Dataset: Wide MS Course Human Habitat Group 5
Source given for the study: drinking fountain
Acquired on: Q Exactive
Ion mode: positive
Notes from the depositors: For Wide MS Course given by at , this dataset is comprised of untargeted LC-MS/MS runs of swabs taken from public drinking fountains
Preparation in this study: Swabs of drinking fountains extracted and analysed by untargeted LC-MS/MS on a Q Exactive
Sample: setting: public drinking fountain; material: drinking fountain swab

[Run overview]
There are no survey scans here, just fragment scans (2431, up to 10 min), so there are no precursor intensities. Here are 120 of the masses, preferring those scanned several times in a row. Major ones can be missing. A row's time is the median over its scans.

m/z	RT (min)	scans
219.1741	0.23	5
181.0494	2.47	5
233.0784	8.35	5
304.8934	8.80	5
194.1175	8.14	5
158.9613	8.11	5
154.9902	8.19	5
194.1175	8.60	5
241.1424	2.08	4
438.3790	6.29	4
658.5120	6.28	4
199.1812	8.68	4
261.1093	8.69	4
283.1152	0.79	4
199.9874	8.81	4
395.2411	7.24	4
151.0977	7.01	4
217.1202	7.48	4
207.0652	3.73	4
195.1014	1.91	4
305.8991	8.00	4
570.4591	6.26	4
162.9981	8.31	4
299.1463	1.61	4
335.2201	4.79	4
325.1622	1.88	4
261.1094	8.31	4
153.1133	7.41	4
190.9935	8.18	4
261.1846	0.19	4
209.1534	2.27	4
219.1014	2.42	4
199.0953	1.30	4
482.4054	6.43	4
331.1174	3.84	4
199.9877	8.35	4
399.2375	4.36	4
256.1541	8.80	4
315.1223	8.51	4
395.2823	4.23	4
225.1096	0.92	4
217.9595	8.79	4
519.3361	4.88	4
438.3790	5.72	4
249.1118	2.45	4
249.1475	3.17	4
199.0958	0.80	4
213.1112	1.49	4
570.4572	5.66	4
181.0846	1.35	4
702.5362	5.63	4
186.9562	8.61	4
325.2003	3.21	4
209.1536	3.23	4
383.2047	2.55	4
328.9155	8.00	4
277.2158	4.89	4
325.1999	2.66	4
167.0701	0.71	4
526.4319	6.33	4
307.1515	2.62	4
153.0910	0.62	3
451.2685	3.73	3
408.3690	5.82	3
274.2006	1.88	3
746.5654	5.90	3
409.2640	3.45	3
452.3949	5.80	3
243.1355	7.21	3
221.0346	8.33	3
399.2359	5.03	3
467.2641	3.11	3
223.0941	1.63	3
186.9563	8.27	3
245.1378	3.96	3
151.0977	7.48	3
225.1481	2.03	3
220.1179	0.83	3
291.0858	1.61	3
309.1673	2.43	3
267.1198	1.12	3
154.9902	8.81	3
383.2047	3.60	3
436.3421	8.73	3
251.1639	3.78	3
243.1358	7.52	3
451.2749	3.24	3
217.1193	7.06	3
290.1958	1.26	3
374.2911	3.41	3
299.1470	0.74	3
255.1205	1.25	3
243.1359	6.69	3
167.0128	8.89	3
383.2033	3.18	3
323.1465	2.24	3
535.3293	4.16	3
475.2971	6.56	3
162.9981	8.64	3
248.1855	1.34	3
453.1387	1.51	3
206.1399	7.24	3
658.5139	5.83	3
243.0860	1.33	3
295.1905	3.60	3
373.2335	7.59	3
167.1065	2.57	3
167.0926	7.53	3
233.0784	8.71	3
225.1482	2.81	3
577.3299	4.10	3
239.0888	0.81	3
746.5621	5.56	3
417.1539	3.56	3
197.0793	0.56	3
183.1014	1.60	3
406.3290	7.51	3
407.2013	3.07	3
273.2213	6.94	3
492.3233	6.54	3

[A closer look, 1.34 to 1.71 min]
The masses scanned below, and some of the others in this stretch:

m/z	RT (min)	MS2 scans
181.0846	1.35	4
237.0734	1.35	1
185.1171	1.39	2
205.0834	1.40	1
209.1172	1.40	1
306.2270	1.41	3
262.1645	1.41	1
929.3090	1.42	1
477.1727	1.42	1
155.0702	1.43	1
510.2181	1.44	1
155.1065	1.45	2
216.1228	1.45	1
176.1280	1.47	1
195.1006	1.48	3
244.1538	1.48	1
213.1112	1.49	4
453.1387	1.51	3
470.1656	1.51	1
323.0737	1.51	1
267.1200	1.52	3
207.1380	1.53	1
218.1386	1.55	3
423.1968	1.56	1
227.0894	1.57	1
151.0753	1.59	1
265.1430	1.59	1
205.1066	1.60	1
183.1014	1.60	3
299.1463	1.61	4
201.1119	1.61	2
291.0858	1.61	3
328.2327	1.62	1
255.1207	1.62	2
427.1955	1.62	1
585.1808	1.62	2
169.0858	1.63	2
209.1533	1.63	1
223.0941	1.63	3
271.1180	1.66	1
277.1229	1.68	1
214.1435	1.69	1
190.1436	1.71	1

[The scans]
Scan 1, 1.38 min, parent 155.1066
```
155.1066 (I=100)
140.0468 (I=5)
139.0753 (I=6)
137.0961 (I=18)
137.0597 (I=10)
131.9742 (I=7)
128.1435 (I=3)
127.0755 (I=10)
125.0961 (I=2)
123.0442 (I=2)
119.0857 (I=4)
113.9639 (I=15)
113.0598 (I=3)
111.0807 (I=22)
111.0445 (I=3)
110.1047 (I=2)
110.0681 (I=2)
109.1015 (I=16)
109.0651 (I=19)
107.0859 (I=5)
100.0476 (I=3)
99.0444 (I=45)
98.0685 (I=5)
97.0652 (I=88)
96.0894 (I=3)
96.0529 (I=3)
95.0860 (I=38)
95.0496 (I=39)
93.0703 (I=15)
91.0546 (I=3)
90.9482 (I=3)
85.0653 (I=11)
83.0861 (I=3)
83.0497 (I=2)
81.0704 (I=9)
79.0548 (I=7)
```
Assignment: Ion formula C9H15O2+; adduct and structure open. Estimated probability 1.00.
Peak assignments:
  79.0548 = C6H7+
  81.0704 = C6H9+
  85.0653 = C5H9O+
  93.0703 = C7H9+
  95.0496 = C6H7O+
  95.0860 = C7H11+
  97.0652 = C6H9O+
  99.0444 = C5H7O2+
  107.0859 = C8H11+
  109.0651 = C7H9O+
  109.1015 = C8H13+
  111.0807 = C7H11O+
  119.0857 = C9H11+
  127.0755 = C7H11O2+
  137.0961 = C9H13O+
  139.0753 = C8H11O2+
  155.1066 = precursor

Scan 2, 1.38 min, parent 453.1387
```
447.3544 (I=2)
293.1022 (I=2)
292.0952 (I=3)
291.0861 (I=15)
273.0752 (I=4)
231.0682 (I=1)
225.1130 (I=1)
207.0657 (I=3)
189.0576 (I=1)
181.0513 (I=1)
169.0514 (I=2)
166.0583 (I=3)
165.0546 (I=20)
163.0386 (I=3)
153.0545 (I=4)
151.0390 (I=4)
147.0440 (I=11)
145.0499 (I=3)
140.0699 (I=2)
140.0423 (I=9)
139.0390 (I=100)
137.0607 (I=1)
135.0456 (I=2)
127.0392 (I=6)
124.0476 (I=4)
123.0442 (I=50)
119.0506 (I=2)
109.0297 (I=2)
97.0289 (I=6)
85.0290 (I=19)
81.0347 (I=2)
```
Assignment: C21H25O11+; most likely C21H24O11 as [M+H]+. No structure assigned. Estimated probability 0.99. Class: Flavonoids.
Peak assignments:
  85.0290 = C4H5O2+
  97.0289 = C5H5O2+
  123.0442 = C7H7O2+
  127.0392 = C6H7O3+
  139.0390 = C7H7O3+
  147.0440 = C9H7O2+
  151.0390 = C8H7O3+
  165.0546 = C9H9O3+
  273.0752 = C15H13O5+
  291.0861 = C15H15O6+
Structure candidates for C21H24O11 [M+H]+, most likely first:
  0.50 Catechin 7-O-glucopyranoside, OCC1OC(Oc2cc(O)c3c(c2)OC(c2ccc(O)c(O)c2)C(O)C3)C(O)C(O)C1O
  0.17 Catechin-5-O-glucoside, OCC1OC(Oc2cc(O)cc3c2CC(O)C(c2ccc(O)c(O)c2)O3)C(O)C(O)C1O
  0.07 Catechin 4'-O-glucopyranoside, OCC1OC(Oc2ccc(C3Oc4cc(O)cc(O)c4CC3O)cc2O)C(O)C(O)C1O
  0.05 Catechin 3'-glucoside, OCC1OC(Oc2cc(C3Oc4cc(O)cc(O)c4CC3O)ccc2O)C(O)C(O)C1O
  0.21 something else

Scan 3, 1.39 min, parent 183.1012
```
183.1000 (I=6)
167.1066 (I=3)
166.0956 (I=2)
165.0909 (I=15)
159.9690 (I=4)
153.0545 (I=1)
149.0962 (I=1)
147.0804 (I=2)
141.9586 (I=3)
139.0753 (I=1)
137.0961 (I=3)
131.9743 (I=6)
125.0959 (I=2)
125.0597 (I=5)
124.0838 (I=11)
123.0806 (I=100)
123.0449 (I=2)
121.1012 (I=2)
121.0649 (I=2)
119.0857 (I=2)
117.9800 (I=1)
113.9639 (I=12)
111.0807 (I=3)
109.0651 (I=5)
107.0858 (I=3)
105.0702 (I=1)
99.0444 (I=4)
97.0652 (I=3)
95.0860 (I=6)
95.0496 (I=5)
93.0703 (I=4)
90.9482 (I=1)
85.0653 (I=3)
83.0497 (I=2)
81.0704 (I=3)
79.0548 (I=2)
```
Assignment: Ion formula C10H15O3+; adduct and structure open. Estimated probability 0.99.
Peak assignments:
  95.0496 = C6H7O+
  95.0860 = C7H11+
  109.0651 = C7H9O+
  125.0597 = C7H9O2+
  165.0909 = C10H13O2+
  183.1000 = precursor

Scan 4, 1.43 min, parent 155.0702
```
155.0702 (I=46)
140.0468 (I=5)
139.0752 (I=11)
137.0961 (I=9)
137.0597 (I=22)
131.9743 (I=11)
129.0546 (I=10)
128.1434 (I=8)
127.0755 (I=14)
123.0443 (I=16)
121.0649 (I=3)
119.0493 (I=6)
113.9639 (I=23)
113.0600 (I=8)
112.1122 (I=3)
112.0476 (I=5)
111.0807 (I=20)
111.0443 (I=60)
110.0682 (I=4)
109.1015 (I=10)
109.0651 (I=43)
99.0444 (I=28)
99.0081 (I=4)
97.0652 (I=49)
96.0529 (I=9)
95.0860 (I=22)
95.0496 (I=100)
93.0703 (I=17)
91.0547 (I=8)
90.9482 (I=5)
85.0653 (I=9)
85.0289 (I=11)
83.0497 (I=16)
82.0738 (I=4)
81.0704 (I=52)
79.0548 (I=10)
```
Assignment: Ion formula C8H11O3+; adduct and structure open. Estimated probability 1.00.
Peak assignments:
  79.0548 = C6H7+
  81.0704 = C6H9+
  83.0497 = C5H7O+
  85.0289 = C4H5O2+
  85.0653 = C5H9O+
  91.0547 = C7H7+
  93.0703 = C7H9+
  95.0496 = C6H7O+
  97.0652 = C6H9O+
  99.0081 = C4H3O3+
  99.0444 = C5H7O2+
  109.0651 = C7H9O+
  111.0443 = C6H7O2+
  111.0807 = C7H11O+
  113.0600 = C6H9O2+
  119.0493 = C8H7O+
  123.0443 = C7H7O2+
  127.0755 = C7H11O2+
  129.0546 = C6H9O3+
  137.0597 = C8H9O2+
  155.0702 = precursor

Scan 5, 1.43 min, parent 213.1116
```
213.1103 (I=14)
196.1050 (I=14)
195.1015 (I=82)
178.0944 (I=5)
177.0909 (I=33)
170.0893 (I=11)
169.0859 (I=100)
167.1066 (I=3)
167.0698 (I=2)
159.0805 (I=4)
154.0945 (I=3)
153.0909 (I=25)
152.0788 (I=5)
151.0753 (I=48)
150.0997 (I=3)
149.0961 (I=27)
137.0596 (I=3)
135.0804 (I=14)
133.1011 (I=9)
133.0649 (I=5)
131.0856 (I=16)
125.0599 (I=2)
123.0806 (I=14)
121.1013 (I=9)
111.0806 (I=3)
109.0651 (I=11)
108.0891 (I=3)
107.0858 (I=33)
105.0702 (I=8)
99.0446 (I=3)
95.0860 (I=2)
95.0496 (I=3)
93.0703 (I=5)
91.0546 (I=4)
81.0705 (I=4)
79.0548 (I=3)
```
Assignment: Ion formula C11H17O4+; adduct and structure open. Estimated probability 1.00.
Peak assignments:
  93.0703 = C7H9+
  105.0702 = C8H9+
  107.0858 = C8H11+
  109.0651 = C7H9O+
  131.0856 = C10H11+
  133.0649 = C9H9O+
  133.1011 = C10H13+
  151.0753 = C9H11O2+
  159.0805 = C11H11O+
  169.0859 = C9H13O3+
  177.0909 = C11H13O2+
  195.1015 = C11H15O3+
  213.1103 = precursor

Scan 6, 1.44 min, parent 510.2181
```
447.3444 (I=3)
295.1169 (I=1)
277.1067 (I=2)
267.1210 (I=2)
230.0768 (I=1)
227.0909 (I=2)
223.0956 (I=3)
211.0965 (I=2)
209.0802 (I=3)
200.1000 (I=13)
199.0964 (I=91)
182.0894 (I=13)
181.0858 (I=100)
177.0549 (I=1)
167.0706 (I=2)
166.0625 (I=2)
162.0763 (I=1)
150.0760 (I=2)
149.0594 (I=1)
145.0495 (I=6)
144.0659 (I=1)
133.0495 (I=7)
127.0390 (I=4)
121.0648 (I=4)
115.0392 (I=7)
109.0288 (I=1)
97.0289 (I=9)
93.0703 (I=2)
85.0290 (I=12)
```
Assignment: C21H36NO13+; most likely C21H32O13 as [M+NH4]+. No structure assigned. Estimated probability 0.94.
Peak assignments:
  85.0290 = C4H5O2+
  97.0289 = C5H5O2+
  115.0392 = C5H7O3+
  121.0648 = C8H9O+
  127.0390 = C6H7O3+
  133.0495 = C5H9O4+
  145.0495 = C6H9O4+
  181.0858 = C10H13O3+
  199.0964 = C10H15O4+

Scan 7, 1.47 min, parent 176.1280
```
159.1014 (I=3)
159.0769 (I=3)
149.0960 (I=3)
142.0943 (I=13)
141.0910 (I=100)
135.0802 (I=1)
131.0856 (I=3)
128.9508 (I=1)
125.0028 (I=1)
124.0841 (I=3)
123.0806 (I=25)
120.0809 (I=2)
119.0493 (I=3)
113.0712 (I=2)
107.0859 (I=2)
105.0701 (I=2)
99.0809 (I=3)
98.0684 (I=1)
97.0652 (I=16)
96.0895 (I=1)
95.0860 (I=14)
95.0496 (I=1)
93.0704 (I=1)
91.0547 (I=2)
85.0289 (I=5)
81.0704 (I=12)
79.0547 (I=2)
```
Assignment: C8H18NO3+; most likely C8H14O3 as [M+NH4]+. No structure assigned. Estimated probability 0.91.
Peak assignments:
  81.0704 = C6H9+
  85.0289 = C4H5O2+
  95.0860 = C7H11+
  97.0652 = C6H9O+
  141.0910 = C8H13O2+

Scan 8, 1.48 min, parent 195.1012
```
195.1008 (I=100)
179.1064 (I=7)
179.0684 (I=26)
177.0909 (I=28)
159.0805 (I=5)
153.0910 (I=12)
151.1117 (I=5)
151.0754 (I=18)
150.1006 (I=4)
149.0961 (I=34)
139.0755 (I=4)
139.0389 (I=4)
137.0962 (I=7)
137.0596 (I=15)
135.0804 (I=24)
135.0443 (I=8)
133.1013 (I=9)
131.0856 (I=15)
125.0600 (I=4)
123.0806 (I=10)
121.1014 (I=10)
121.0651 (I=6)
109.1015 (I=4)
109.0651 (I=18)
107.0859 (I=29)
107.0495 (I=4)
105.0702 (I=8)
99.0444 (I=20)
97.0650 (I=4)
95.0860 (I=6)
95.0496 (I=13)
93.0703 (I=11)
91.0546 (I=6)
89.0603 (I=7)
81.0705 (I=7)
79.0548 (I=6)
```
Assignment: Ion formula C11H15O3+; adduct and structure open. Estimated probability 1.00.
Peak assignments:
  79.0548 = C6H7+
  81.0705 = C6H9+
  91.0546 = C7H7+
  93.0703 = C7H9+
  95.0496 = C6H7O+
  95.0860 = C7H11+
  97.0650 = C6H9O+
  99.0444 = C5H7O2+
  105.0702 = C8H9+
  107.0495 = C7H7O+
  107.0859 = C8H11+
  109.0651 = C7H9O+
  109.1015 = C8H13+
  121.0651 = C8H9O+
  125.0600 = C7H9O2+
  131.0856 = C10H11+
  133.1013 = C10H13+
  135.0443 = C8H7O2+
  137.0596 = C8H9O2+
  137.0962 = C9H13O+
  139.0389 = C7H7O3+
  139.0755 = C8H11O2+
  151.0754 = C9H11O2+
  151.1117 = C10H15O+
  159.0805 = C11H11O+
  177.0909 = C11H13O2+
  195.1008 = precursor

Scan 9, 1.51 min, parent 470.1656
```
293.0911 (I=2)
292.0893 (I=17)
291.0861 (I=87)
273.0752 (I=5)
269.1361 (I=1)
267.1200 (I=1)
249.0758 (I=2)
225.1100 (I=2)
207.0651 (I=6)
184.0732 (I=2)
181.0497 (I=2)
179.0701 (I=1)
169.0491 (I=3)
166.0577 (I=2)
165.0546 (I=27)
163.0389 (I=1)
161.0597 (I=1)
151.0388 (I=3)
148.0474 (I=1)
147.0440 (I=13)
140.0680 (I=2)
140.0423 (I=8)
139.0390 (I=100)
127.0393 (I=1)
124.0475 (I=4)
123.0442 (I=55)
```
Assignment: Comes out with scan 2, and the two masses fit one molecule, C21H24O11, as [M+H]+ there and [M+NH4]+ here. Tentatively Catechin 7-O-glucopyranoside, OCC1OC(Oc2cc(O)c3c(c2)OC(c2ccc(O)c(O)c2)C(O)C3)C(O)C(O)C1O or a related isomer (C21H24O11, [M+NH4]+). Estimated probability 0.53. Class: Flavonoids.
Peak assignments:
  123.0442 = C7H7O2+
  139.0390 = C7H7O3+
  147.0440 = C9H7O2+
  165.0546 = C9H9O3+
  207.0651 = C11H11O4+
  273.0752 = C15H13O5+
  291.0861 = C15H15O6+
Structure candidates for C21H24O11 [M+NH4]+, most likely first:
  0.29 Catechin 7-O-glucopyranoside, OCC1OC(Oc2cc(O)c3c(c2)OC(c2ccc(O)c(O)c2)C(O)C3)C(O)C(O)C1O
  0.11 Catechin 3-O-glucose, OCC1OC(OC2Cc3c(O)cc(O)cc3OC2c2ccc(O)c(O)c2)C(O)C(O)C1O
  0.10 Catechin-5-O-glucoside, OCC1OC(Oc2cc(O)cc3c2CC(O)C(c2ccc(O)c(O)c2)O3)C(O)C(O)C1O
  0.04 Catechin 3'-glucoside, OCC1OC(Oc2cc(C3Oc4cc(O)cc(O)c4CC3O)ccc2O)C(O)C(O)C1O
  0.04 Catechin 4'-O-glucopyranoside, OCC1OC(Oc2ccc(C3Oc4cc(O)cc(O)c4CC3O)cc2O)C(O)C(O)C1O
  0.42 something else

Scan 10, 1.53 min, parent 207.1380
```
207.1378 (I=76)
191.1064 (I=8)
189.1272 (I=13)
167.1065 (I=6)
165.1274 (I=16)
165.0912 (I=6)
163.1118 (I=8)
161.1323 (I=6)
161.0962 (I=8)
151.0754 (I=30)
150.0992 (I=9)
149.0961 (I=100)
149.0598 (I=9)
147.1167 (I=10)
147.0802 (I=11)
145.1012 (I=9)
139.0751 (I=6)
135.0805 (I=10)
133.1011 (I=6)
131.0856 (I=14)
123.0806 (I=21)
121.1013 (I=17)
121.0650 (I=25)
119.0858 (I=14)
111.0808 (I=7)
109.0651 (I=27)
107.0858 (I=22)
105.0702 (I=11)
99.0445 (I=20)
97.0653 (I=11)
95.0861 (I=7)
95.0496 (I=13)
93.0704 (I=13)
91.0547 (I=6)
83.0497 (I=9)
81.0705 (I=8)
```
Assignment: Ion formula C13H19O2+; adduct and structure open. Estimated probability 1.00.
Peak assignments:
  81.0705 = C6H9+
  83.0497 = C5H7O+
  91.0547 = C7H7+
  93.0704 = C7H9+
  95.0496 = C6H7O+
  95.0861 = C7H11+
  97.0653 = C6H9O+
  99.0445 = C5H7O2+
  105.0702 = C8H9+
  107.0858 = C8H11+
  109.0651 = C7H9O+
  111.0808 = C7H11O+
  119.0858 = C9H11+
  121.0650 = C8H9O+
  131.0856 = C10H11+
  133.1011 = C10H13+
  139.0751 = C8H11O2+
  145.1012 = C11H13+
  147.0802 = C10H11O+
  147.1167 = C11H15+
  149.0598 = C9H9O2+
  151.0754 = C9H11O2+
  161.0962 = C11H13O+
  161.1323 = C12H17+
  163.1118 = C11H15O+
  165.0912 = C10H13O2+
  165.1274 = C11H17O+
  167.1065 = C10H15O2+
  189.1272 = C13H17O+
  191.1064 = C12H15O2+
  207.1378 = precursor

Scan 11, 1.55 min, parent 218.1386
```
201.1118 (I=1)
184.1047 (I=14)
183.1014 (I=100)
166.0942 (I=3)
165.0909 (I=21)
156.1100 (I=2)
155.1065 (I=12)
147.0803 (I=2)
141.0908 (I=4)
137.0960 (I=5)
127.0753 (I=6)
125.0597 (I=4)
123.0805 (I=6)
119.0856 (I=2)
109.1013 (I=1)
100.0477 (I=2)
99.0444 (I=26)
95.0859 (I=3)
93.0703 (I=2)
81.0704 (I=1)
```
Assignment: C10H20NO4+; most likely C10H16O4 as [M+NH4]+. No structure assigned. Estimated probability 0.99.
Peak assignments:
  99.0444 = C5H7O2+
  127.0753 = C7H11O2+
  137.0960 = C9H13O+
  141.0908 = C8H13O2+
  155.1065 = C9H15O2+
  165.0909 = C10H13O2+
  183.1014 = C10H15O3+
Structure candidates for C10H16O4 [M+NH4]+, most likely first:
  0.18 6,9-dioxo-decanoic acid, CC(=O)CCC(=O)CCCCC(=O)O
  0.82 something else

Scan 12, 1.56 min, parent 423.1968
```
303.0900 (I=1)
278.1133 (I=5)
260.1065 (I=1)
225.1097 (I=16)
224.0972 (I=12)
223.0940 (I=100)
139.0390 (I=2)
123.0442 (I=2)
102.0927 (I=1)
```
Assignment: Ion formula probably C20H32NaO8+. Estimated probability 0.70.
Peak assignments:
  223.0940 = C10H16NaO4+
  225.1097 = C10H18NaO4+

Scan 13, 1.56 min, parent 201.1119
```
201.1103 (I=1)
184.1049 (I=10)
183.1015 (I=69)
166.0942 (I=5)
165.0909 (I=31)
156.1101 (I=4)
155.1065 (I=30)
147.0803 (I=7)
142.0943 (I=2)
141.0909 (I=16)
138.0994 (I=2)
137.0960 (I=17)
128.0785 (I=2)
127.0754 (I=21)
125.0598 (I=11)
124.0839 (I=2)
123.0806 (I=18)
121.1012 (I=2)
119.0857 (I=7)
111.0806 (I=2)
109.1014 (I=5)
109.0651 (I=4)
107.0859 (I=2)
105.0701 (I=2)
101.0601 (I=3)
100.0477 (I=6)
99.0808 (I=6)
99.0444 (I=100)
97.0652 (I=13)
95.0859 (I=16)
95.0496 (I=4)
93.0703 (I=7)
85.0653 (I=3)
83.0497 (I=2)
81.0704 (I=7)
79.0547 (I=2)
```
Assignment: Comes out with scan 11, and together they fit one molecule, C10H16O4, as [M+NH4]+ there and [M+H]+ here. The ion is then C10H17O4+.
Peak assignments:
  81.0704 = C6H9+
  93.0703 = C7H9+
  95.0496 = C6H7O+
  95.0859 = C7H11+
  97.0652 = C6H9O+
  99.0444 = C5H7O2+
  99.0808 = C6H11O+
  109.1014 = C8H13+
  119.0857 = C9H11+
  125.0598 = C7H9O2+
  127.0754 = C7H11O2+
  137.0960 = C9H13O+
  141.0909 = C8H13O2+
  147.0803 = C10H11O+
  155.1065 = C9H15O2+
  165.0909 = C10H13O2+
  183.1015 = C10H15O3+
  201.1103 = precursor
Structure candidates for C10H16O4 [M+H]+, most likely first:
  0.31 6,9-dioxo-decanoic acid, CC(=O)CCC(=O)CCCCC(=O)O
  0.69 something else

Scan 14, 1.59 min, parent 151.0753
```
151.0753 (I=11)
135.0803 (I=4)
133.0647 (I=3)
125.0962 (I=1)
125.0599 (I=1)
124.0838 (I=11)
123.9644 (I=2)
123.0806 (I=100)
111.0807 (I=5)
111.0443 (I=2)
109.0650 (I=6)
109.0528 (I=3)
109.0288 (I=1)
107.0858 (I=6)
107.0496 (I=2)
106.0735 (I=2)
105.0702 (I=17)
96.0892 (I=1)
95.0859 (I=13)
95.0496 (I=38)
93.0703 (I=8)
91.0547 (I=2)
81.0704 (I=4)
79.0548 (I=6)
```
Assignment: Ion formula C9H11O2+; adduct and structure open. Estimated probability 1.00.
Peak assignments:
  79.0548 = C6H7+
  81.0704 = C6H9+
  93.0703 = C7H9+
  95.0496 = C6H7O+
  95.0859 = C7H11+
  105.0702 = C8H9+
  107.0858 = C8H11+
  109.0650 = C7H9O+
  151.0753 = precursor

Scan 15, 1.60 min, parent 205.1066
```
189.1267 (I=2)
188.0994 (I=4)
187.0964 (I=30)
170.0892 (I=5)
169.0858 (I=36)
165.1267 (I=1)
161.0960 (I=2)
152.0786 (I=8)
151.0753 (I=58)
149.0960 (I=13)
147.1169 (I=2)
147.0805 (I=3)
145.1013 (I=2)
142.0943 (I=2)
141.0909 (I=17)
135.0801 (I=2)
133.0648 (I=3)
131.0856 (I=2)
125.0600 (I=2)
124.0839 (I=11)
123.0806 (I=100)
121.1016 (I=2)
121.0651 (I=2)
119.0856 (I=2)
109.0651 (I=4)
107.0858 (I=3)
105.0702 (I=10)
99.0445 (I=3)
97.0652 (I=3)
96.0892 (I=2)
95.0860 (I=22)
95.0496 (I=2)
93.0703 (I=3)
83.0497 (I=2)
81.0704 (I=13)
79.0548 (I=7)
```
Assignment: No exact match. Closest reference: Hydroxysebacic acid, O=C(O)CCCCCCC(O)CC(=O)O ([M+H]+ 219.1227), shifted by -14.0157 (-CH2). That gives C9H16O5 ([M+H]+). Treat the relationship as a lead only.
Peak assignments:
  79.0548 = C6H7+
  81.0704 = C6H9+
  93.0703 = C7H9+
  95.0496 = C6H7O+
  95.0860 = C7H11+
  99.0445 = C5H7O2+
  105.0702 = C8H9+
  109.0651 = C7H9O+
  133.0648 = C9H9O+
  141.0909 = C8H13O2+
  151.0753 = C9H11O2+
  169.0858 = C9H13O3+
  187.0964 = C9H15O4+

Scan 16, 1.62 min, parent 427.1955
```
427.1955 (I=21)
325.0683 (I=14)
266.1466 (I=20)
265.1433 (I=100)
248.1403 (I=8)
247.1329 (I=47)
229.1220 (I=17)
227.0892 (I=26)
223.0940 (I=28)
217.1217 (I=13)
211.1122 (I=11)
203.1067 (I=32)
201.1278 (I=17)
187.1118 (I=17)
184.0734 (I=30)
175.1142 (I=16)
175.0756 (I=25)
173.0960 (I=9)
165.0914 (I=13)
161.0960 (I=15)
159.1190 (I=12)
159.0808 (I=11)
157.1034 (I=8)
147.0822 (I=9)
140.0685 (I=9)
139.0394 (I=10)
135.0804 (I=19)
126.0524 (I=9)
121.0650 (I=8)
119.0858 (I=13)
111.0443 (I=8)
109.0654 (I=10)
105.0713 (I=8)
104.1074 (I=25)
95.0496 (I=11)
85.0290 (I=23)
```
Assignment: C21H31O9+; most likely C21H30O9 as [M+H]+. No structure assigned. Estimated probability 0.92.
Peak assignments:
  85.0290 = C4H5O2+
  95.0496 = C6H7O+
  109.0654 = C7H9O+
  111.0443 = C6H7O2+
  119.0858 = C9H11+
  121.0650 = C8H9O+
  139.0394 = C7H7O3+
  159.0808 = C11H11O+
  161.0960 = C11H13O+
  165.0914 = C10H13O2+
  173.0960 = C12H13O+
  175.0756 = C11H11O2+
  187.1118 = C13H15O+
  201.1278 = C14H17O+
  203.1067 = C13H15O2+
  211.1122 = C15H15O+
  217.1217 = C14H17O2+
  229.1220 = C15H17O2+
  247.1329 = C15H19O3+
  265.1433 = C15H21O4+
  427.1955 = precursor

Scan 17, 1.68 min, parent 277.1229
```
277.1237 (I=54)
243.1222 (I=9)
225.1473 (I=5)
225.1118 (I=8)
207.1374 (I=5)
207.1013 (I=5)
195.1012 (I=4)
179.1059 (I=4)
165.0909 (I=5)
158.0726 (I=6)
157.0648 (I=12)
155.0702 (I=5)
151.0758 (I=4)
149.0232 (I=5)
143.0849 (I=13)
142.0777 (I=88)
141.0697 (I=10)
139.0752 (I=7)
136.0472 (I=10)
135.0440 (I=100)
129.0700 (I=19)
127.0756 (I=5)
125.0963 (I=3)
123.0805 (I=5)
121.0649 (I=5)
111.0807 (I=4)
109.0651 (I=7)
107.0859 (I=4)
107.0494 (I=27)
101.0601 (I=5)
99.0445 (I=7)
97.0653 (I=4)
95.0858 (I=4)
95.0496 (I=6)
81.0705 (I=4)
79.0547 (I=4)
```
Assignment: Ion formula C19H17O2+; adduct and structure open. Estimated probability 0.99.
Peak assignments:
  95.0496 = C6H7O+
  95.0858 = C7H11+
  97.0653 = C6H9O+
  99.0445 = C5H7O2+
  101.0601 = C5H9O2+
  107.0494 = C7H7O+
  107.0859 = C8H11+
  109.0651 = C7H9O+
  121.0649 = C8H9O+
  127.0756 = C7H11O2+
  129.0700 = C10H9+
  135.0440 = C8H7O2+
  139.0752 = C8H11O2+
  141.0697 = C11H9+
  142.0777 = C11H10+•
  143.0849 = C11H11+
  157.0648 = C11H9O+
  277.1237 = precursor

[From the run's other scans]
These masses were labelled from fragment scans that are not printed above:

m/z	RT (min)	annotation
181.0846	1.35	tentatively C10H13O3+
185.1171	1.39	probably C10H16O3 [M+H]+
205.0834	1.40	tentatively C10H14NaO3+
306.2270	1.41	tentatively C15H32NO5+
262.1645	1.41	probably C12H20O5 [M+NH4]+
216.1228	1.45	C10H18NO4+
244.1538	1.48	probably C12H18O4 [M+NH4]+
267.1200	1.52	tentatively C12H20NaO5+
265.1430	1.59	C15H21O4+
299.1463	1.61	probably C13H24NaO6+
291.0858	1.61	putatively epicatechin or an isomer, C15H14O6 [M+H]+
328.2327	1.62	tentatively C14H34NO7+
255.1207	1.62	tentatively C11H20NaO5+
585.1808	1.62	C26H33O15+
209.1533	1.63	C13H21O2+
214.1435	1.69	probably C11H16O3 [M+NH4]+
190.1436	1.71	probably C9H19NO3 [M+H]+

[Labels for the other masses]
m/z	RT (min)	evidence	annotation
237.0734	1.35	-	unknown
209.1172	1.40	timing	probably [M+H-2H2O]+ of the molecule that gives 262.1645 (C12H20O5)
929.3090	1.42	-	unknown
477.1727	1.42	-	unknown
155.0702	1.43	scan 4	C8H11O3+
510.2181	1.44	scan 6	probably C21H32O13 [M+NH4]+
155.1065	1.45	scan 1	C9H15O2+
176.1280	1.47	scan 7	probably C8H14O3 [M+NH4]+
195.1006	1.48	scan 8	C11H15O3+
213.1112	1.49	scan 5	C11H17O4+
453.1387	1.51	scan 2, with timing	probably [M+H]+ of the molecule that gives 470.1656 (tentatively Catechin 7-O-glucopyranoside or an isomer)
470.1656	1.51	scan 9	tentatively Catechin 7-O-glucopyranoside or an isomer, C21H24O11 [M+NH4]+
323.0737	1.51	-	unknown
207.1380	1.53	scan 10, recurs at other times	C13H19O2+ (perhaps background, or a peak's tail)
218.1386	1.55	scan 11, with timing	probably [M+NH4]+ of the molecule that gives 201.1119 (C10H16O4)
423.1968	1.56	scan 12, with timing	probably [2M+Na]+ of the molecule that gives 201.1119 (C10H16O4)
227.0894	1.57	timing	probably [M+Na]+ of the molecule that gives 205.1066 (C9H16O5)
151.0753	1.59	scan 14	C9H11O2+
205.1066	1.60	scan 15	probably C9H16O5 [M+H]+
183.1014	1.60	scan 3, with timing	probably [M+H-H2O]+ of the molecule that gives 201.1119 (C10H16O4)
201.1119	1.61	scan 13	probably C10H16O4 [M+H]+
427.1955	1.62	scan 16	probably C21H30O9 [M+H]+
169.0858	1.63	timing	probably [M+H-2H2O]+ of the molecule that gives 205.1066 (C9H16O5)
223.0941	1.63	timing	probably [M+Na]+ of the molecule that gives 201.1119 (C10H16O4)
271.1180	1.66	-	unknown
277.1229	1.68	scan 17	C19H17O2+

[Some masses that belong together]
- At 1.41 min, 2 masses probably come from one molecule, C12H20O5: 262.1645 [M+NH4]+ and 209.1172 [M+H-2H2O]+.
- At 1.51 min, 2 masses probably come from one molecule, tentatively Catechin 7-O-glucopyranoside or an isomer (C21H24O11): 470.1656 [M+NH4]+ and 453.1387 [M+H]+.
- At 1.60 min, 3 masses probably come from one molecule, C9H16O5: 205.1066 [M+H]+, 227.0894 [M+Na]+ and 169.0858 [M+H-2H2O]+.
- At 1.61 min, 5 masses probably come from one molecule, C10H16O4: 201.1119 [M+H]+, 223.0941 [M+Na]+, 218.1386 [M+NH4]+, 183.1014 [M+H-H2O]+ and 423.1968 [2M+Na]+.